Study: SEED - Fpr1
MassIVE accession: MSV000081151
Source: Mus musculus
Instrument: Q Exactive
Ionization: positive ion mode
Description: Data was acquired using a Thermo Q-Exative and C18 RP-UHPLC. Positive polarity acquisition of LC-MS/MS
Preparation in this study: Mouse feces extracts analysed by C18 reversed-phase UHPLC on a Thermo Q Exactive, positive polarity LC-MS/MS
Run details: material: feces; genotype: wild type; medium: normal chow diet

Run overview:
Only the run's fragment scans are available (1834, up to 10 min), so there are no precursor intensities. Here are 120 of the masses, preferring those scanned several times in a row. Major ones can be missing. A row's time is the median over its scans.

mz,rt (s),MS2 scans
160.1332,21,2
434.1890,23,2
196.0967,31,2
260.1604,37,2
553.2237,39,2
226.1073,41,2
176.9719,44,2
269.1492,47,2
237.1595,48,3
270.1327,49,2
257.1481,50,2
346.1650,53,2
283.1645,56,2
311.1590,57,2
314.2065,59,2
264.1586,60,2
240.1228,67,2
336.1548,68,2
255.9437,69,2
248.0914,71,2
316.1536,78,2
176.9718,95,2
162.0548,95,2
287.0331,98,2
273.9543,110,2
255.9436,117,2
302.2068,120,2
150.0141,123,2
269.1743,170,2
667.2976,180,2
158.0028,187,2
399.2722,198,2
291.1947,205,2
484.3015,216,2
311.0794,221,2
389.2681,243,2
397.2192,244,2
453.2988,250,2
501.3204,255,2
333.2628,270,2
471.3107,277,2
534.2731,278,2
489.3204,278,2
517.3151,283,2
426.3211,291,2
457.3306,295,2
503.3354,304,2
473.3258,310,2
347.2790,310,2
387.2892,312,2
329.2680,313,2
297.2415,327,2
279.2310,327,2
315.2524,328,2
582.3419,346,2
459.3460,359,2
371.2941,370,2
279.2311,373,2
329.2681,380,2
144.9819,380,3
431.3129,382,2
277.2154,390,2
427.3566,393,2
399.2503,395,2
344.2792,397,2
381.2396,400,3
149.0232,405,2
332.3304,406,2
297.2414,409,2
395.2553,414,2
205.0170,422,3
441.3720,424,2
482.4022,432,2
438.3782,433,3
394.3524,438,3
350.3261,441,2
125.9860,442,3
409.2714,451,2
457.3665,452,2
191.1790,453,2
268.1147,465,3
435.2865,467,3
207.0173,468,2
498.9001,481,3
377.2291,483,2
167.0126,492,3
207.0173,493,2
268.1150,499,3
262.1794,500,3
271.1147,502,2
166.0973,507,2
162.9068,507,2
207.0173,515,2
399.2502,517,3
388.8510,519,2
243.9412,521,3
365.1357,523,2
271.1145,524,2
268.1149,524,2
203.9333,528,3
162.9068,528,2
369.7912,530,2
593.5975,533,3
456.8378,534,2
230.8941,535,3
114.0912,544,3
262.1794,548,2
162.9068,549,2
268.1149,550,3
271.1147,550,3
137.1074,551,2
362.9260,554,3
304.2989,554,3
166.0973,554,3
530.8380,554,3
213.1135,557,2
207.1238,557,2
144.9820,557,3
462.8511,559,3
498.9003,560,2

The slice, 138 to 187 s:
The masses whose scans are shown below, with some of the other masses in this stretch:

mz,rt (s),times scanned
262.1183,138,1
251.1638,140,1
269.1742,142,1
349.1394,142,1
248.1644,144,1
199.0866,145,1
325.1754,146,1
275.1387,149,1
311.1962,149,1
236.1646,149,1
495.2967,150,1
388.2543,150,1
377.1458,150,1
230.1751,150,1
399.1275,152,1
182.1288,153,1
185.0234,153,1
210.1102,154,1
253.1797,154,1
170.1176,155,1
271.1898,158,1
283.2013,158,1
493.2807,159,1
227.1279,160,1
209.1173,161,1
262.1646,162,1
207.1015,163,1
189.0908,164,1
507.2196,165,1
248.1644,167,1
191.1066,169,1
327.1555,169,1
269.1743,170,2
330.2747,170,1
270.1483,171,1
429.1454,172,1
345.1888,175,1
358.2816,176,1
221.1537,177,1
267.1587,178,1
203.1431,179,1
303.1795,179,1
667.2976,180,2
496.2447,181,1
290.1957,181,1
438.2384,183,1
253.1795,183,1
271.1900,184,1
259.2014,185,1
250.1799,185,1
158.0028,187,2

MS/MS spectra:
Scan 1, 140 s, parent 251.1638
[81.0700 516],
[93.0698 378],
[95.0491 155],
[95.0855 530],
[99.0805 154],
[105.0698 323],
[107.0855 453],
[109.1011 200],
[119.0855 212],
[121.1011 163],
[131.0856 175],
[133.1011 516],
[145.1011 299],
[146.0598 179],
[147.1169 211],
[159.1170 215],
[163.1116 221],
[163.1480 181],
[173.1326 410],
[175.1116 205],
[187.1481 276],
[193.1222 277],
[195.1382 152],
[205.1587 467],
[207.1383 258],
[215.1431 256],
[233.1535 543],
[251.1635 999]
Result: Ion formula C15H23O3+; adduct and structure open. Estimated probability 1.00.
Peak assignments: 81.0700 = C6H9+ | 93.0698 = C7H9+ | 95.0491 = C6H7O+ | 95.0855 = C7H11+ | 99.0805 = C6H11O+ | 105.0698 = C8H9+ | 107.0855 = C8H11+ | 109.1011 = C8H13+ | 119.0855 = C9H11+ | 121.1011 = C9H13+ | 131.0856 = C10H11+ | 133.1011 = C10H13+ | 145.1011 = C11H13+ | 147.1169 = C11H15+ | 159.1170 = C12H15+ | 163.1116 = C11H15O+ | 163.1480 = C12H19+ | 173.1326 = C13H17+ | 175.1116 = C12H15O+ | 187.1481 = C14H19+ | 193.1222 = C12H17O2+ | 195.1382 = C12H19O2+ | 205.1587 = C14H21O+ | 207.1383 = C13H19O2+ | 215.1431 = C15H19O+ | 233.1535 = C15H21O2+ | 251.1635 = C15H23O3+ precursor

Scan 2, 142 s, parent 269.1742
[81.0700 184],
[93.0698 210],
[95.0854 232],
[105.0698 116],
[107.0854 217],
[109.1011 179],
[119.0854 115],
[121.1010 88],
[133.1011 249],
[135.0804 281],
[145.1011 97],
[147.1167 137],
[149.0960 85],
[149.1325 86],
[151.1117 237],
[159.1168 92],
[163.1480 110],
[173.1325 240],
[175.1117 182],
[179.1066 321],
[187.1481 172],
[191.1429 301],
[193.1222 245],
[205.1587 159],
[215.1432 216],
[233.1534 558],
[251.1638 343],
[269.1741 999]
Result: Likely formula C15H24O4 ([M+H]+, ion C15H25O4+). Estimated probability 0.89.
Peak assignments: 81.0700 = C6H9+ | 93.0698 = C7H9+ | 95.0854 = C7H11+ | 105.0698 = C8H9+ | 107.0854 = C8H11+ | 109.1011 = C8H13+ | 119.0854 = C9H11+ | 121.1010 = C9H13+ | 133.1011 = C10H13+ | 135.0804 = C9H11O+ | 145.1011 = C11H13+ | 147.1167 = C11H15+ | 149.0960 = C10H13O+ | 149.1325 = C11H17+ | 151.1117 = C10H15O+ | 159.1168 = C12H15+ | 163.1480 = C12H19+ | 173.1325 = C13H17+ | 175.1117 = C12H15O+ | 179.1066 = C11H15O2+ | 187.1481 = C14H19+ | 191.1429 = C13H19O+ | 193.1222 = C12H17O2+ | 205.1587 = C14H21O+ | 215.1432 = C15H19O+ | 233.1534 = C15H21O2+ | 251.1638 = C15H23O3+ | 269.1741 = C15H25O4+ precursor
Chance of each structure for C15H24O4 [M+H]+: Deoxydihydro-artemisinin, CC1CCC2C(C)C(O)OC3OC4(C)CCC1C32O4 0.10 | CC1CCC2C(C)COC3OC4(C)CCC1C32OO4 0.03 | not listed 0.87

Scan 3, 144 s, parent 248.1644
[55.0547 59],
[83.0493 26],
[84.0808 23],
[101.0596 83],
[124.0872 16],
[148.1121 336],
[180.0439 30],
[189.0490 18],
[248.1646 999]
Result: Ion formula C15H22NO2+; adduct and structure open. Estimated probability 1.00.
Peak assignments: 55.0547 = C4H7+ | 83.0493 = C5H7O+ | 84.0808 = C5H10N+ | 101.0596 = C5H9O2+ | 148.1121 = C10H14N+ | 248.1646 = C15H22NO2+ precursor

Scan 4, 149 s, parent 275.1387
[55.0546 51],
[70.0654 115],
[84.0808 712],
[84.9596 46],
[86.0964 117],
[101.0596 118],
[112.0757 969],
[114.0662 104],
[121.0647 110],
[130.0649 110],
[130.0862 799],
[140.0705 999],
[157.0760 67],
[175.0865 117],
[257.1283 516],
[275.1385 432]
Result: Likely formula C15H18N2O3 ([M+H]+, ion C15H19N2O3+). Estimated probability 0.95.
Peak assignments: 55.0546 = C4H7+ | 70.0654 = C4H8N+ | 84.0808 = C5H10N+ | 86.0964 = C5H12N+ | 101.0596 = C5H9O2+ | 112.0757 = C6H10NO+ | 121.0647 = C8H9O+ | 130.0649 = C9H8N+ | 130.0862 = C6H12NO2+ | 140.0705 = C7H10NO2+ | 157.0760 = C10H9N2+ | 175.0865 = C10H11N2O+ | 257.1283 = C15H17N2O2+ | 275.1385 = C15H19N2O3+ precursor
Chance of each structure for C15H18N2O3 [M+H]+: O=C(O)CCCCNCC(=O)c1c[nH]c2ccccc12 (in silico) 0.10 | not listed 0.90

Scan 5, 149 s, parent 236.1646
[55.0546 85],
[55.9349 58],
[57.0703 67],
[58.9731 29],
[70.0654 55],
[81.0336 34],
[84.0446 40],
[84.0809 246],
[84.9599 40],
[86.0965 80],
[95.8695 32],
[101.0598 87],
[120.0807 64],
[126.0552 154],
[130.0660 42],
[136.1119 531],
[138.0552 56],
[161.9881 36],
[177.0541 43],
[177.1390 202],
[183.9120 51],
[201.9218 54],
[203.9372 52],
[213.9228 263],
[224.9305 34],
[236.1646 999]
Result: Ion formula C14H22NO2+; adduct and structure open. Estimated probability 0.93.
Peak assignments: 55.0546 = C4H7+ | 57.0703 = C4H9+ | 70.0654 = C4H8N+ | 81.0336 = C5H5O+ | 84.0446 = C4H6NO+ | 84.0809 = C5H10N+ | 86.0965 = C5H12N+ | 101.0598 = C5H9O2+ | 120.0807 = C8H10N+ | 126.0552 = C6H8NO2+ | 136.1119 = C9H14N+ | 138.0552 = C7H8NO2+ | 236.1646 = C14H22NO2+ precursor

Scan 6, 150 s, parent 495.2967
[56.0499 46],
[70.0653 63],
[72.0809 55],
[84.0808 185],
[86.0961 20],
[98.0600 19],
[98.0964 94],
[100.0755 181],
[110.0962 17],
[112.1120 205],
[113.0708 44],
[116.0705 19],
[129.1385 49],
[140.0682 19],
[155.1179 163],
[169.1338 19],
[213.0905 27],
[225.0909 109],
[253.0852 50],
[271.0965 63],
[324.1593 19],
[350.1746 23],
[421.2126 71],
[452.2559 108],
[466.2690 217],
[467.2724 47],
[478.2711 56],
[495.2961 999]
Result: Likely formula C28H38N4O4 ([M+H]+, ion C28H39N4O4+). Estimated probability 0.95. Likely class: Macrolactams.
Peak assignments: 56.0499 = C3H6N+ | 70.0653 = C4H8N+ | 72.0809 = C4H10N+ | 84.0808 = C5H10N+ | 86.0961 = C5H12N+ | 98.0600 = C5H8NO+ | 98.0964 = C6H12N+ | 100.0755 = C5H10NO+ | 110.0962 = C7H12N+ | 112.1120 = C7H14N+ | 113.0708 = C5H9N2O+ | 116.0705 = C5H10NO2+ | 129.1385 = C7H17N2+ | 155.1179 = C8H15N2O+ | 169.1338 = C9H17N2O+ | 213.0905 = C14H13O2+ | 225.0909 = C15H13O2+ | 253.0852 = C16H13O3+ | 324.1593 = C20H22NO3+ | 350.1746 = C22H24NO3+ | 421.2126 = C25H29N2O4+ | 452.2559 = C26H34N3O4+ | 466.2690 = C27H36N3O4+ | 478.2711 = C28H36N3O4+ | 495.2961 = C28H39N4O4+ precursor
Chance of each structure for C28H38N4O4 [M+H]+: O=C1CC2NCCCNCCCCN(CCCN1)C(=O)CCc1ccc(O)c(c1)Oc1ccc2cc1 (in silico) 0.17 | O=C1CC2NCCCNCCCCN(CCCN1)C(=O)C(Cc1ccc(O)cc1)c1cc2ccc1O (in silico) 0.03 | not listed 0.80

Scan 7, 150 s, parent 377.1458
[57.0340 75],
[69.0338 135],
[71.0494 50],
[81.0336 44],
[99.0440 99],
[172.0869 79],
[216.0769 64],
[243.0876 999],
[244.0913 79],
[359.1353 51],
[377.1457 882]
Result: Putatively Riboflavin (C17H20N4O6, [M+H]+): Cc1cc2nc3c(O)nc(=O)nc-3n(CC(O)C(O)C(O)CO)c2cc1C. Compound class: Pteridines and derivatives.
Peak assignments: 57.0340 = C3H5O+ | 69.0338 = C4H5O+ | 71.0494 = C4H7O+ | 81.0336 = C5H5O+ | 99.0440 = C5H7O2+ | 172.0869 = C10H10N3+ | 216.0769 = C11H10N3O2+ | 243.0876 = C12H11N4O2+ | 359.1353 = C17H19N4O5+ | 377.1457 = C17H21N4O6+ precursor

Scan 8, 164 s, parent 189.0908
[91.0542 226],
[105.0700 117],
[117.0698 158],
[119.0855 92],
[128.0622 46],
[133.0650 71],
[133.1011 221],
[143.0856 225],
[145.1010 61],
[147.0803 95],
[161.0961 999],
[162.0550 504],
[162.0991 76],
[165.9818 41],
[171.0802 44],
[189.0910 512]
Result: Ion formula C12H13O2+; adduct and structure open. Estimated probability 1.00.
Peak assignments: 91.0542 = C7H7+ | 105.0700 = C8H9+ | 117.0698 = C9H9+ | 119.0855 = C9H11+ | 133.0650 = C9H9O+ | 133.1011 = C10H13+ | 143.0856 = C11H11+ | 145.1010 = C11H13+ | 147.0803 = C10H11O+ | 161.0961 = C11H13O+ | 171.0802 = C12H11O+ | 189.0910 = C12H13O2+ precursor
Chance of each structure for C12H14O3 [M+H-H2O]+: 7-(5-oxocyclopenten-1-yl)hept-5-ynoic acid, O=C(O)CCCC#CCC1=CCCC1=O 0.07 | 9-butylidene-8,10-dioxatricyclo[4.3.1.01,6]dec-4-en-7-one, CCCC=C1OC(=O)C23C=CCCC12O3 0.03 | not listed 0.90

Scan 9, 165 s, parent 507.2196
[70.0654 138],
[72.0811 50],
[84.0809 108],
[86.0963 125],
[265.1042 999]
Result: By mass alone: 86.0963 C5H12N+, 84.0809 C5H10N+, 70.0654 C4H8N+.

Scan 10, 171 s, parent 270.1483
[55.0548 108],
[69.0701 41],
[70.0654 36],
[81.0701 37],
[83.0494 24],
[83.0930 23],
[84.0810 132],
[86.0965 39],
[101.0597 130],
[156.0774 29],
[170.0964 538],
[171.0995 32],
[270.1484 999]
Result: Likely formula C17H20NO2 ([M]+, ion C17H20NO2+). Estimated probability 0.76.
Peak assignments: 55.0548 = C4H7+ | 69.0701 = C5H9+ | 70.0654 = C4H8N+ | 81.0701 = C6H9+ | 83.0494 = C5H7O+ | 84.0810 = C5H10N+ | 86.0965 = C5H12N+ | 101.0597 = C5H9O2+ | 170.0964 = C12H12N+ | 270.1484 = C17H20NO2+ precursor
Chance of each structure for C17H20NO2 [M]+: O=C(O)CCCC[n+]1ccc(Cc2ccccc2)cc1 (in silico) 0.09 | O=C(O)CCCC[n+]1cccc(Cc2ccccc2)c1 (in silico) 0.08 | not listed 0.83

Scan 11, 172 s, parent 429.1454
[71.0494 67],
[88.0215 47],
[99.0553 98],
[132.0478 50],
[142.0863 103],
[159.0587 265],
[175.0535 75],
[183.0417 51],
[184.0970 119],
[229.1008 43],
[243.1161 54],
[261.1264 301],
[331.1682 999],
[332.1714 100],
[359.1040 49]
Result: Likely formula C15H29N2O8PS ([M+H]+, ion C15H30N2O8PS+). Estimated probability 0.96. Likely class: Carboxylic acids and derivatives.
Peak assignments: 71.0494 = C4H7O+ | 88.0215 = C3H6NS+ | 99.0553 = C4H7N2O+ | 132.0478 = C5H10NOS+ | 142.0863 = C7H12NO2+ | 159.0587 = C6H11N2OS+ | 183.0417 = C5H12O5P+ | 184.0970 = C9H14NO3+ | 229.1008 = C10H17N2O2S+ | 243.1161 = C11H19N2O2S+ | 261.1264 = C11H21N2O3S+ | 331.1682 = C15H27N2O4S+ | 359.1040 = C11H24N2O7PS+
Chance of each structure for C15H29N2O8PS [M+H]+: butanoyl-4'-phosphopantetheine, CCCC(=O)SCCNC(=O)CCNC(=O)C(O)C(C)(C)COP(=O)(O)O 0.48 | not listed 0.52

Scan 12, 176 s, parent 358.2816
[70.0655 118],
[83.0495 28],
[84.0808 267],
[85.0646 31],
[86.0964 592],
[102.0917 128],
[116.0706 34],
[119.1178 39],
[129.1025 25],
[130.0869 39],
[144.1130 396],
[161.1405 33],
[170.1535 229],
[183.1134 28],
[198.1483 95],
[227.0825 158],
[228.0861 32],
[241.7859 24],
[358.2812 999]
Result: Likely formula C17H35N5O3 ([M+H]+, ion C17H36N5O3+). Estimated probability 0.93. Likely class: Carboxylic acids and derivatives.
Peak assignments: 70.0655 = C4H8N+ | 83.0495 = C5H7O+ | 84.0808 = C5H10N+ | 85.0646 = C5H9O+ | 86.0964 = C5H12N+ | 102.0917 = C5H12NO+ | 116.0706 = C5H10NO2+ | 119.1178 = C5H15N2O+ | 129.1025 = C6H13N2O+ | 130.0869 = C6H12NO2+ | 144.1130 = C6H14N3O+ | 161.1405 = C6H17N4O+ | 170.1535 = C10H20NO+ | 183.1134 = C9H15N2O2+ | 198.1483 = C11H20NO2+ | 358.2812 = C17H36N5O3+ precursor
Chance of each structure for C17H35N5O3 [M+H]+: CC(C)CC(=O)NC(CC(C)C)C(=O)NC(CO)CCCNC(=N)N (in silico) 0.13 | CCC(C)C(NC(=O)CC(C)C)C(=O)NC(CO)CCCNC(=N)N (in silico) 0.03 | not listed 0.84

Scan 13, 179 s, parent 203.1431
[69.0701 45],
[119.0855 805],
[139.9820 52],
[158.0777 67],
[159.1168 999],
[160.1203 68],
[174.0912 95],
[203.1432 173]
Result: Ion formula C14H19O+; adduct and structure open. Estimated probability 0.99.
Peak assignments: 69.0701 = C5H9+ | 119.0855 = C9H11+ | 159.1168 = C12H15+ | 203.1432 = C14H19O+ precursor

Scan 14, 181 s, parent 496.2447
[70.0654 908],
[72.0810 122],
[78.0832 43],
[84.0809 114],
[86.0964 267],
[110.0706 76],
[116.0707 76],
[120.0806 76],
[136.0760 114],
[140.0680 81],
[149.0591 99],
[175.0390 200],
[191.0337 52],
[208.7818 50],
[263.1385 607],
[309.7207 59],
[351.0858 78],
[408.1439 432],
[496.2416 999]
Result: Likely formula C27H33N3O6 ([M+H]+, ion C27H34N3O6+). A better scan would help confirm this. Estimated probability 0.87.
Peak assignments: 70.0654 = C4H8N+ | 72.0810 = C4H10N+ | 84.0809 = C5H10N+ | 86.0964 = C5H12N+ | 110.0706 = C5H8N3+ | 116.0707 = C5H10NO2+ | 120.0806 = C8H10N+ | 136.0760 = C8H10NO+ | 149.0591 = C9H9O2+ | 175.0390 = C10H7O3+ | 191.0337 = C10H7O4+ | 263.1385 = C14H19N2O3+ | 351.0858 = C20H15O6+ | 408.1439 = C23H22NO6+ | 496.2416 = C27H34N3O6+ precursor
Chance of each structure for C27H33N3O6 [M+H]+: COc1ccc2cc1Oc1cc(cc(OC)c1O)C=CC(=O)NCCCCNCCCNC(=O)C=C2 0.06 | COc1cc2ccc1Oc1cc(cc(OC)c1O)C=CC(=O)NCCCCNCCCNC(=O)C=C2 (in silico) 0.04 | COc1c2ccc(c1OC)Oc1cc(ccc1O)C=CC(=O)NCCCNCCCCNC(=O)C=C2 0.03 | not listed 0.87

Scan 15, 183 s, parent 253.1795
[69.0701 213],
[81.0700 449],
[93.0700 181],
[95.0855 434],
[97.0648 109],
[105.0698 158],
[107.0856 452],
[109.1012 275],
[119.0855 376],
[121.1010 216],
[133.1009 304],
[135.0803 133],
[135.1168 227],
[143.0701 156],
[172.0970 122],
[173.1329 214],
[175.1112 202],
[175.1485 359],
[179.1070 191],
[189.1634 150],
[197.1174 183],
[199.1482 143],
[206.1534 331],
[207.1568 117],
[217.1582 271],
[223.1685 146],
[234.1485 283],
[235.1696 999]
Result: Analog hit: 5-hydroxyculmorin | CC1(C)C(O)CCC2(C)C3C(O)CC2(C)C(O)C31 | [M+H-H2O]+ | delta +15.9949 | +O. 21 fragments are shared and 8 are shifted. Ion formula C15H25O3+. Treat the relationship as a lead only.
Peak assignments: 69.0701 = C5H9+ | 81.0700 = C6H9+ | 93.0700 = C7H9+ | 95.0855 = C7H11+ | 97.0648 = C6H9O+ | 105.0698 = C8H9+ | 107.0856 = C8H11+ | 109.1012 = C8H13+ | 119.0855 = C9H11+ | 121.1010 = C9H13+ | 133.1009 = C10H13+ | 135.0803 = C9H11O+ | 135.1168 = C10H15+ | 173.1329 = C13H17+ | 175.1112 = C12H15O+ | 175.1485 = C13H19+ | 179.1070 = C11H15O2+ | 217.1582 = C15H21O+ | 235.1696 = C15H23O2+

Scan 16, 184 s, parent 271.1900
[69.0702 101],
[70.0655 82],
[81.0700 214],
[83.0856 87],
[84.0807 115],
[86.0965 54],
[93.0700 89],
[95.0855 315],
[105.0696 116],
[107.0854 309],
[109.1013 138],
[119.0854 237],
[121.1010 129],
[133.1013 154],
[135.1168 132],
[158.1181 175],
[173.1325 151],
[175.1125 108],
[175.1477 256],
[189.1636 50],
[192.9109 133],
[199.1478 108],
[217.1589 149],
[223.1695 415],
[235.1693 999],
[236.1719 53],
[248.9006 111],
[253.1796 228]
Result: Formula C15H26O4 ([M+H]+), rings plus double bonds: 3. No structure assigned.
Peak assignments: 69.0702 = C5H9+ | 81.0700 = C6H9+ | 83.0856 = C6H11+ | 93.0700 = C7H9+ | 95.0855 = C7H11+ | 105.0696 = C8H9+ | 107.0854 = C8H11+ | 109.1013 = C8H13+ | 119.0854 = C9H11+ | 121.1010 = C9H13+ | 133.1013 = C10H13+ | 135.1168 = C10H15+ | 173.1325 = C13H17+ | 175.1125 = C12H15O+ | 175.1477 = C13H19+ | 189.1636 = C14H21+ | 199.1478 = C15H19+ | 217.1589 = C15H21O+ | 223.1695 = C14H23O2+ | 235.1693 = C15H23O2+ | 253.1796 = C15H25O3+

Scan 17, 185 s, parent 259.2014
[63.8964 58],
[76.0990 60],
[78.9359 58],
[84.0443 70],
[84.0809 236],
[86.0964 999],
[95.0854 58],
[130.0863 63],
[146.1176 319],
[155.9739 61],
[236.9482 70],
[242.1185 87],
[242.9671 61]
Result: Likely formula C13H26N2O3 ([M+H]+, ion C13H27N2O3+). Estimated probability 0.95. Likely class: Carboxylic acids and derivatives.
Peak assignments: 84.0443 = C4H6NO+ | 84.0809 = C5H10N+ | 86.0964 = C5H12N+ | 95.0854 = C7H11+ | 130.0863 = C6H12NO2+ | 146.1176 = C7H16NO2+
Chance of each structure for C13H26N2O3 [M+H]+: Leu-leu-ome, COC(=O)C(CC(C)C)NC(=O)C(N)CC(C)C 0.10 | not listed 0.90

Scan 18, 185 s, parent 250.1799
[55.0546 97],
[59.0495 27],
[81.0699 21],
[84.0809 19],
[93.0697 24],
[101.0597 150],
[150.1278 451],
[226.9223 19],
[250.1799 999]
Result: Ion formula C15H24NO2+; adduct and structure open. Estimated probability 1.00.
Peak assignments: 55.0546 = C4H7+ | 59.0495 = C3H7O+ | 81.0699 = C6H9+ | 84.0809 = C5H10N+ | 93.0697 = C7H9+ | 101.0597 = C5H9O2+ | 150.1278 = C10H16N+ | 250.1799 = C15H24NO2+ precursor

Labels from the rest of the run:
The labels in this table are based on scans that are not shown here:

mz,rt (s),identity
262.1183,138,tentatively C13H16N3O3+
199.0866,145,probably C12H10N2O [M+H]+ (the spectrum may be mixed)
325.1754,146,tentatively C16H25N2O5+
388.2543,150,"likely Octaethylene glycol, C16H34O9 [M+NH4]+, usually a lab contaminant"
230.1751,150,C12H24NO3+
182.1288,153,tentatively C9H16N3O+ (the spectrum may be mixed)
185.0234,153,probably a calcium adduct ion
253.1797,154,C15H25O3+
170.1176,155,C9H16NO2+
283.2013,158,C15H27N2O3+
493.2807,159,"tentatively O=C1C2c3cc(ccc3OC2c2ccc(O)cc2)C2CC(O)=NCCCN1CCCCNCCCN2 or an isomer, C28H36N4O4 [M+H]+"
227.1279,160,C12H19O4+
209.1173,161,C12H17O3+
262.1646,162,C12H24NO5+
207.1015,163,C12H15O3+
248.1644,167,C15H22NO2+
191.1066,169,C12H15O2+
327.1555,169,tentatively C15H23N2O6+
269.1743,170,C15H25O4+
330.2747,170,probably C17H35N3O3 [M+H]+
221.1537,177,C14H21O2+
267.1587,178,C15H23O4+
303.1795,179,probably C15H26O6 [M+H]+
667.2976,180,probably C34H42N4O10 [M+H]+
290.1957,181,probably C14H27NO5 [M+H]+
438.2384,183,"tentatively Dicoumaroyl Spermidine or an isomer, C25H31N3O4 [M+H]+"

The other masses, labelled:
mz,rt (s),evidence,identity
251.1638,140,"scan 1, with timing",probably [M+H-H2O]+ of the molecule that gives 269.1742 (C15H24O4)
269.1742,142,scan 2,probably C15H24O4 [M+H]+
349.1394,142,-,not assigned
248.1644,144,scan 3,C15H22NO2+
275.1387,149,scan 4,probably C15H18N2O3 [M+H]+
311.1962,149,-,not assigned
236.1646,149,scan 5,C14H22NO2+
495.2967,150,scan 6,probably C28H38N4O4 [M+H]+
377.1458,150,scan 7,"putatively Riboflavin, C17H20N4O6 [M+H]+"
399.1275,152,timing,probably [M+Na]+ of the molecule that gives 377.1458 (putatively Riboflavin)
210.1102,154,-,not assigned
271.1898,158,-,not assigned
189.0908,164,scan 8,C12H13O2+
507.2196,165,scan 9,not assigned
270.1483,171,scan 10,probably C17H20NO2 [M]+
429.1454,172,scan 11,probably C15H29N2O8PS [M+H]+
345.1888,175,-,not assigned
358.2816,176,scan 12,probably C17H35N5O3 [M+H]+
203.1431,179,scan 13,C14H19O+
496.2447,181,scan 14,probably C27H33N3O6 [M+H]+
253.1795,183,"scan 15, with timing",probably [M+H-H2O]+ of the molecule that gives 271.1900 (C15H26O4)
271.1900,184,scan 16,probably C15H26O4 [M+H]+
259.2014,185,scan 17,probably C13H26N2O3 [M+H]+
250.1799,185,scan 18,C15H24NO2+
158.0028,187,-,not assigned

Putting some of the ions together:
- At 142 s, 2 masses probably come from one molecule, C15H24O4: 269.1742 [M+H]+ and 251.1638 [M+H-H2O]+.
- At 150 s, 2 masses probably come from one molecule, putatively Riboflavin (C17H20N4O6): 377.1458 [M+H]+ and 399.1275 [M+Na]+.
- At 184 s, 2 masses probably come from one molecule, C15H26O4: 271.1900 [M+H]+ and 253.1795 [M+H-H2O]+.